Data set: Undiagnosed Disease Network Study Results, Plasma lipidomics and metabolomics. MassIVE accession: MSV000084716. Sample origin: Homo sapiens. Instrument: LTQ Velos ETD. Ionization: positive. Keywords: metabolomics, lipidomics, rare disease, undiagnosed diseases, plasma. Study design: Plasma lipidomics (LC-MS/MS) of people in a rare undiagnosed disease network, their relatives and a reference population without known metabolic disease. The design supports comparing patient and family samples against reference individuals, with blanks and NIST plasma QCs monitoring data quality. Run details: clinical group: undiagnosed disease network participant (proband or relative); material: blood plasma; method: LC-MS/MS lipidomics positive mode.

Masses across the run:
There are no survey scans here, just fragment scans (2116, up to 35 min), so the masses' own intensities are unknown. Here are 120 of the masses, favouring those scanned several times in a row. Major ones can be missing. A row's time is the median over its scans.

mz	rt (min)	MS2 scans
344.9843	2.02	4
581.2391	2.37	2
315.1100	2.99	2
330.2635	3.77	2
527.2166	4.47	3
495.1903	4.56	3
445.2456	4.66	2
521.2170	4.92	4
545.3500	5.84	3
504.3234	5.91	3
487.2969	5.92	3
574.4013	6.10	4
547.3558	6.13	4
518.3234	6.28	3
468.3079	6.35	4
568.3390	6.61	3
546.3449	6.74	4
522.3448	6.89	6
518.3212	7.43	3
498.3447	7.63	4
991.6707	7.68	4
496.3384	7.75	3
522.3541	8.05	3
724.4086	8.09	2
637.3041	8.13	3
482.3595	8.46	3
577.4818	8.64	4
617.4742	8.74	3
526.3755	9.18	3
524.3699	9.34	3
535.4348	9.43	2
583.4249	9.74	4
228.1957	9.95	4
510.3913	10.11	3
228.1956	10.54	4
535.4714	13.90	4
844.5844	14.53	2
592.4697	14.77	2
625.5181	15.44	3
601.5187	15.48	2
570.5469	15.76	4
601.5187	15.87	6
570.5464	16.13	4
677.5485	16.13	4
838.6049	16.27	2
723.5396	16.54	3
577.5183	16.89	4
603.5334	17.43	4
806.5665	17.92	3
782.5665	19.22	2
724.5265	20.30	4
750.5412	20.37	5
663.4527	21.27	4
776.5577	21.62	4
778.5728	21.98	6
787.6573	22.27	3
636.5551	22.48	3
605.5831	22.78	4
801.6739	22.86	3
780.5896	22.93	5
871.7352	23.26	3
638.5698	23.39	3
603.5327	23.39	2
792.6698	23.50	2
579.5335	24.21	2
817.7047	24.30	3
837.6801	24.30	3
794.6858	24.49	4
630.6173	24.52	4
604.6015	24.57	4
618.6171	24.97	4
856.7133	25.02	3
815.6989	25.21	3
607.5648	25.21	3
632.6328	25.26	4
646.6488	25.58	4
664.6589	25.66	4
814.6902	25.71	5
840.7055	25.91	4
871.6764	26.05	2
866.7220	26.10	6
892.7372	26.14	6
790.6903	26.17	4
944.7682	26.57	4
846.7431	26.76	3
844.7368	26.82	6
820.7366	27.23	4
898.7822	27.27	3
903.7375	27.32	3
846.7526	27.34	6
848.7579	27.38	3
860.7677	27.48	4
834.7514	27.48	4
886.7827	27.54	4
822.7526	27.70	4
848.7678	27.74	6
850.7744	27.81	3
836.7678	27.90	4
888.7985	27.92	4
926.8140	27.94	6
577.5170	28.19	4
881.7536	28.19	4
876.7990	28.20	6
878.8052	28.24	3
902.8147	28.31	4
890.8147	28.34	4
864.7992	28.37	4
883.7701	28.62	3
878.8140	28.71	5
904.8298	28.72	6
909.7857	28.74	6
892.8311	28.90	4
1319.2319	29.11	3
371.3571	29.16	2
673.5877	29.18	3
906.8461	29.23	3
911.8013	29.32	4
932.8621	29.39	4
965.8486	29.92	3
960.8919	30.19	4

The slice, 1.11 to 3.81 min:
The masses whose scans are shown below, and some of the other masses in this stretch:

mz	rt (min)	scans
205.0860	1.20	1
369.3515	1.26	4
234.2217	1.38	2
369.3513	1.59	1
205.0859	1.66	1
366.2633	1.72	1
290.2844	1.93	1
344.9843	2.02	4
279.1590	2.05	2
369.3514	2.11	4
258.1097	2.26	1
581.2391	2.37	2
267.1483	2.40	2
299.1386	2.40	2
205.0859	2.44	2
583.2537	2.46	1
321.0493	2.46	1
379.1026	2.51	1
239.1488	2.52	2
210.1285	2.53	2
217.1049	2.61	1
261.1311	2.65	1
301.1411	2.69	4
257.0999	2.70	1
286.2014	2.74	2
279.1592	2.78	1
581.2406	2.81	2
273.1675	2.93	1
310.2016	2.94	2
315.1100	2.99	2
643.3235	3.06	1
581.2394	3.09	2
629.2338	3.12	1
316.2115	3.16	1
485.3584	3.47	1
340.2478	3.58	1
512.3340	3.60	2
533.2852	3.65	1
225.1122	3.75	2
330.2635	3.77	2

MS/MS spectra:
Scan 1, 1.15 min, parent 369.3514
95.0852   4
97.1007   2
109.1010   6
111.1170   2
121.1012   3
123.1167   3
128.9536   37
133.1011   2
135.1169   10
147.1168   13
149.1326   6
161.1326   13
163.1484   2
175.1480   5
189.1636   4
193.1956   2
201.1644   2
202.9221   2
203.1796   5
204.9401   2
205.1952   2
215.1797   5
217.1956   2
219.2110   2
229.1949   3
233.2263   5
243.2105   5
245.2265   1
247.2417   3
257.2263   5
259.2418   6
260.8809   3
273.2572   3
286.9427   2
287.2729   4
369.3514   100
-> [M+H-H2O]+ of C27H46O; best candidate, uncertain: Cholesterol, CC(C)CCCC(C)C1CCC2C3CC=C4CC(O)CCC4(C)C3CCC12C. Estimated probability 0.59. Class: Steroids and steroid derivatives.
Fragment ions:
- m/z 95.0852 C7H11+
- m/z 97.1007 C7H13+
- m/z 109.1010 C8H13+
- m/z 111.1170 C8H15+
- m/z 121.1012 C9H13+
- m/z 123.1167 C9H15+
- m/z 133.1011 C10H13+
- m/z 135.1169 C10H15+
- m/z 147.1168 C11H15+
- m/z 149.1326 C11H17+
- m/z 161.1326 C12H17+
- m/z 163.1484 C12H19+
- m/z 175.1480 C13H19+
- m/z 189.1636 C14H21+
- m/z 193.1956 C14H25+
- m/z 201.1644 C15H21+
- m/z 203.1796 C15H23+
- m/z 205.1952 C15H25+
- m/z 215.1797 C16H23+
- m/z 217.1956 C16H25+
- m/z 219.2110 C16H27+
- m/z 229.1949 C17H25+
- m/z 233.2263 C17H29+
- m/z 243.2105 C18H27+
- m/z 245.2265 C18H29+
- m/z 247.2417 C18H31+
- m/z 257.2263 C19H29+
- m/z 259.2418 C19H31+
- m/z 273.2572 C20H33+ loss of C7H12
- m/z 287.2729 C21H35+ loss of C6H10
- m/z 369.3514 precursor
Candidates for C27H46O [M+H-H2O]+, with the chance of each:
- Cholesterol, CC(C)CCCC(C)C1CCC2C3CC=C4CC(O)CCC4(C)C3CCC12C (0.59)
- something else (0.41)

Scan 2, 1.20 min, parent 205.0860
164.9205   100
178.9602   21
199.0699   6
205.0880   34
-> Reads as inorganic or metal-containing ion. A better scan would help confirm this. Estimated probability 0.78.

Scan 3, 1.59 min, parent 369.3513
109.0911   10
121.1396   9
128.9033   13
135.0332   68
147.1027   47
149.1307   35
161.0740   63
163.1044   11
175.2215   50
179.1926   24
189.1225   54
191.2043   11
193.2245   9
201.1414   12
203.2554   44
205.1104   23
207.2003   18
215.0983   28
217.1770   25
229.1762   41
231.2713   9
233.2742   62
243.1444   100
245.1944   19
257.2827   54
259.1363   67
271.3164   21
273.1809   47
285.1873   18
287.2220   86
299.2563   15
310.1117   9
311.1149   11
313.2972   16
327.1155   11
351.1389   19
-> The ion is C27H45+. A better scan would help confirm this. Much of the strong signal is not assigned to this ion.

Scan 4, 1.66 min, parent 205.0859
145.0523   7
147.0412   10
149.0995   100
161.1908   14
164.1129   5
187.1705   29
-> Reads as inorganic or metal-containing ion. A better scan would help confirm this. Estimated probability 0.78.

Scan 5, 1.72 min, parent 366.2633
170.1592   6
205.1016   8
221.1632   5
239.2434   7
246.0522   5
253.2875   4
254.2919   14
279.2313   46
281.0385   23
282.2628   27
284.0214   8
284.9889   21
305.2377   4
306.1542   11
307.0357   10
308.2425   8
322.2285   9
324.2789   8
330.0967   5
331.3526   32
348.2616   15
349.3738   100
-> Ion formula probably C21H36NO4+. A better scan would help confirm this. Much of the strong signal is not assigned to this ion.

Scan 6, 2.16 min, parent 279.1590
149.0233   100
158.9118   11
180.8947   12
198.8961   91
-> C16H23O4+; most likely C16H22O4 as [M+H]+. No structure assigned.

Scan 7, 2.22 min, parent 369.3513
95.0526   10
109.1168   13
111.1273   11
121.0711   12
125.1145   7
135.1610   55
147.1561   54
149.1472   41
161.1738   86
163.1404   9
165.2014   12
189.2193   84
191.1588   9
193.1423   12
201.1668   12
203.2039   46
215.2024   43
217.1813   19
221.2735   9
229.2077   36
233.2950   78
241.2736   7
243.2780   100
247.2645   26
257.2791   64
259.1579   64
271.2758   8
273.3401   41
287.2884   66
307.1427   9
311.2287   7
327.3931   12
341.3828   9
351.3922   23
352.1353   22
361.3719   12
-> The ion is C27H45+. A better scan would help confirm this. Much of the strong signal is not assigned to this ion.

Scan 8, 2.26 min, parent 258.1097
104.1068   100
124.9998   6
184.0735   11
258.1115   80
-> The ion is C8H21NO6P+. Estimated probability 0.99. Class: Glycerophospholipids.
Fragment ions:
- m/z 104.1068 C5H14NO+
- m/z 124.9998 C2H6O4P+
- m/z 184.0735 C5H15NO4P+ loss of C3H6O2
- m/z 258.1115 precursor

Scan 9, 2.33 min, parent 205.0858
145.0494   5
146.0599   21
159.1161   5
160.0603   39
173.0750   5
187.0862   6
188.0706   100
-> The ion is C12H13O3+. A better scan would help confirm this.

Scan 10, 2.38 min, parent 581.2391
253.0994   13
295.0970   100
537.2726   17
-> Ion formula probably C33H33N4O6+. Estimated probability 0.73. Class: Tetrapyrroles and derivatives. A better scan would help confirm this.

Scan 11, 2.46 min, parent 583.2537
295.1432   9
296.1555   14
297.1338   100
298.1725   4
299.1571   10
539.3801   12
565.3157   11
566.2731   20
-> Ion formula probably C33H35N4O6+. A better scan would help confirm this. Estimated probability 0.77.
Fragment ions:
- m/z 295.1432 C18H19N2O2+
- m/z 296.1555 C23H20+•

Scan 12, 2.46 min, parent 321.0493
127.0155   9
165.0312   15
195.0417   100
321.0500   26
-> Ranked ion formulas (unconfirmed): C8H19O9P2+ 0.88. The first would be C8H18O9P2 as [M+H]+. If C8H19O9P2+: assigned ions: 195.0417 C6H12O5P+, 165.0312 C5H10O4P+, 127.0155 C2H8O4P+.

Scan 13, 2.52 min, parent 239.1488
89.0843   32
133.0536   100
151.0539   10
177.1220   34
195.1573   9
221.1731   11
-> The ion is C10H23O6+. A better scan would help confirm this. Much of the strong signal is not assigned to this ion.

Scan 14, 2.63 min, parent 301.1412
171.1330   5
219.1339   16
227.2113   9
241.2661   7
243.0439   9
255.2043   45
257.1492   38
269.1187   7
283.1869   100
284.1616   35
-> Ion formula probably C16H22NaO4+. A better scan would help confirm this. Much of the strong signal is not assigned to this ion.

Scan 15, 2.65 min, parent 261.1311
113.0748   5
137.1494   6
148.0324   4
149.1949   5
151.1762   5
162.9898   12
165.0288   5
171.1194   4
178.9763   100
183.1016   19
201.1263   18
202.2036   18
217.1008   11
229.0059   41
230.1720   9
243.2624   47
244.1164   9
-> Ion formula probably C10H22NaO6+. This ion alone may not settle the call. Much of the strong signal is not assigned to this ion.

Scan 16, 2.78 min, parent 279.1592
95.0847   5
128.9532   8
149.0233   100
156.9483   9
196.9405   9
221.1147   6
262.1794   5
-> C16H23O4+; most likely C16H22O4 as [M+H]+. No structure assigned. A better scan would help confirm this. Estimated probability 0.90.
Fragment ions:
- m/z 95.0847 C7H11+
- m/z 149.0233 C8H5O3+
Candidates for C16H22O4 [M+H]+, with the chance of each:
- Dibutyl phthalate, CCCCOC(=O)c1ccccc1C(=O)OCCCC (0.29)
- Diisobutyl phthalate, CC(C)COC(=O)c1ccccc1C(=O)OCC(C)C (0.09)
- MEHP, CCCCC(CC)COC(=O)c1ccccc1C(=O)O (0.06)
- Octyl hydrogen phthalate, CCCCCCCCOC(=O)c1ccccc1C(=O)O (0.04)
- something else (0.52)

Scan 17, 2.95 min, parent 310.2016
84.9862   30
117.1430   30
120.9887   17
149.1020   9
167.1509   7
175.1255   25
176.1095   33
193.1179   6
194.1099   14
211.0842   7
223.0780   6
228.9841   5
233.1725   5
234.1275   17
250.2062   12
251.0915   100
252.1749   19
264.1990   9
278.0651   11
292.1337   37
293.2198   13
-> Ion formula probably C17H28NO4+. A better scan would help confirm this. Much of the strong signal is not assigned to this ion.

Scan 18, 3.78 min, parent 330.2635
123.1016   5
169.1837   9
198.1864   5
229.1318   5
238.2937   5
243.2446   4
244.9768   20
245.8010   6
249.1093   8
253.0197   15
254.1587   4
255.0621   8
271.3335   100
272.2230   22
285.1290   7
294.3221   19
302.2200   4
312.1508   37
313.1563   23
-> Ion formula probably C18H36NO4+. Much of the strong signal is not assigned to this ion.

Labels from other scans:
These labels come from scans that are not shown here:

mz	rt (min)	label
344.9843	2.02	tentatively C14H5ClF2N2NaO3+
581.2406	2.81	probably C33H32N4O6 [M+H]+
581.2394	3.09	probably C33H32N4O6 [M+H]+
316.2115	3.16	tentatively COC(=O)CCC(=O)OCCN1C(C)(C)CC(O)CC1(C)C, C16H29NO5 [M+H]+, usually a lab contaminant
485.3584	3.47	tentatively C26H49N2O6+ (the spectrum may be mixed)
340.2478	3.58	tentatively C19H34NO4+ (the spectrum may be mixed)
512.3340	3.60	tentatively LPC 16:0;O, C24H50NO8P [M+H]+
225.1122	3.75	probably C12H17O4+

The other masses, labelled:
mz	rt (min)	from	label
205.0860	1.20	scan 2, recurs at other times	probably an inorganic or metal-containing ion (perhaps background, or a peak's tail)
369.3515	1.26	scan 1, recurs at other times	tentatively Cholesterol, C27H46O [M+H-H2O]+ (perhaps background, or a peak's tail)
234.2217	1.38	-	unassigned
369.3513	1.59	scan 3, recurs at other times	probably C27H45+ (the spectrum may be mixed) (perhaps background, or a peak's tail)
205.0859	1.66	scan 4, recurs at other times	probably an inorganic or metal-containing ion (perhaps background, or a peak's tail)
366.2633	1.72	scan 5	tentatively C21H36NO4+ (the spectrum may be mixed)
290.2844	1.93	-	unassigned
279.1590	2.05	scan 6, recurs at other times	probably C16H22O4 [M+H]+ (perhaps background, or a peak's tail)
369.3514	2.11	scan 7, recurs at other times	probably C27H45+ (the spectrum may be mixed) (perhaps background, or a peak's tail)
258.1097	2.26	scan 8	C8H21NO6P+
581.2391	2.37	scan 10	tentatively C33H33N4O6+
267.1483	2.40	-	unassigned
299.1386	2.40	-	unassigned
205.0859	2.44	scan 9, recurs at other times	probably C12H13O3+ (perhaps background, or a peak's tail)
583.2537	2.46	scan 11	tentatively C33H35N4O6+
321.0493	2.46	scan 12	unassigned
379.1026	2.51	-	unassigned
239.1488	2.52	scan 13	probably C10H23O6+ (the spectrum may be mixed)
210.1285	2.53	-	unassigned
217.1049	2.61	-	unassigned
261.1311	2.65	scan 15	tentatively C10H22NaO6+ (the spectrum may be mixed)
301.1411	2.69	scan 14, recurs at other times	tentatively C16H22NaO4+ (the spectrum may be mixed) (perhaps background, or a peak's tail)
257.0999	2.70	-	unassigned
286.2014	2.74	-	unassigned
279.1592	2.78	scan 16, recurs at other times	probably C16H22O4 [M+H]+ (perhaps background, or a peak's tail)
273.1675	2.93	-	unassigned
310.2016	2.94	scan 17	tentatively C17H28NO4+ (the spectrum may be mixed)
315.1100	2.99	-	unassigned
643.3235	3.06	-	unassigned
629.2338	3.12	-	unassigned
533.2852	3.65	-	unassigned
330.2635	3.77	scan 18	tentatively C18H36NO4+ (the spectrum may be mixed)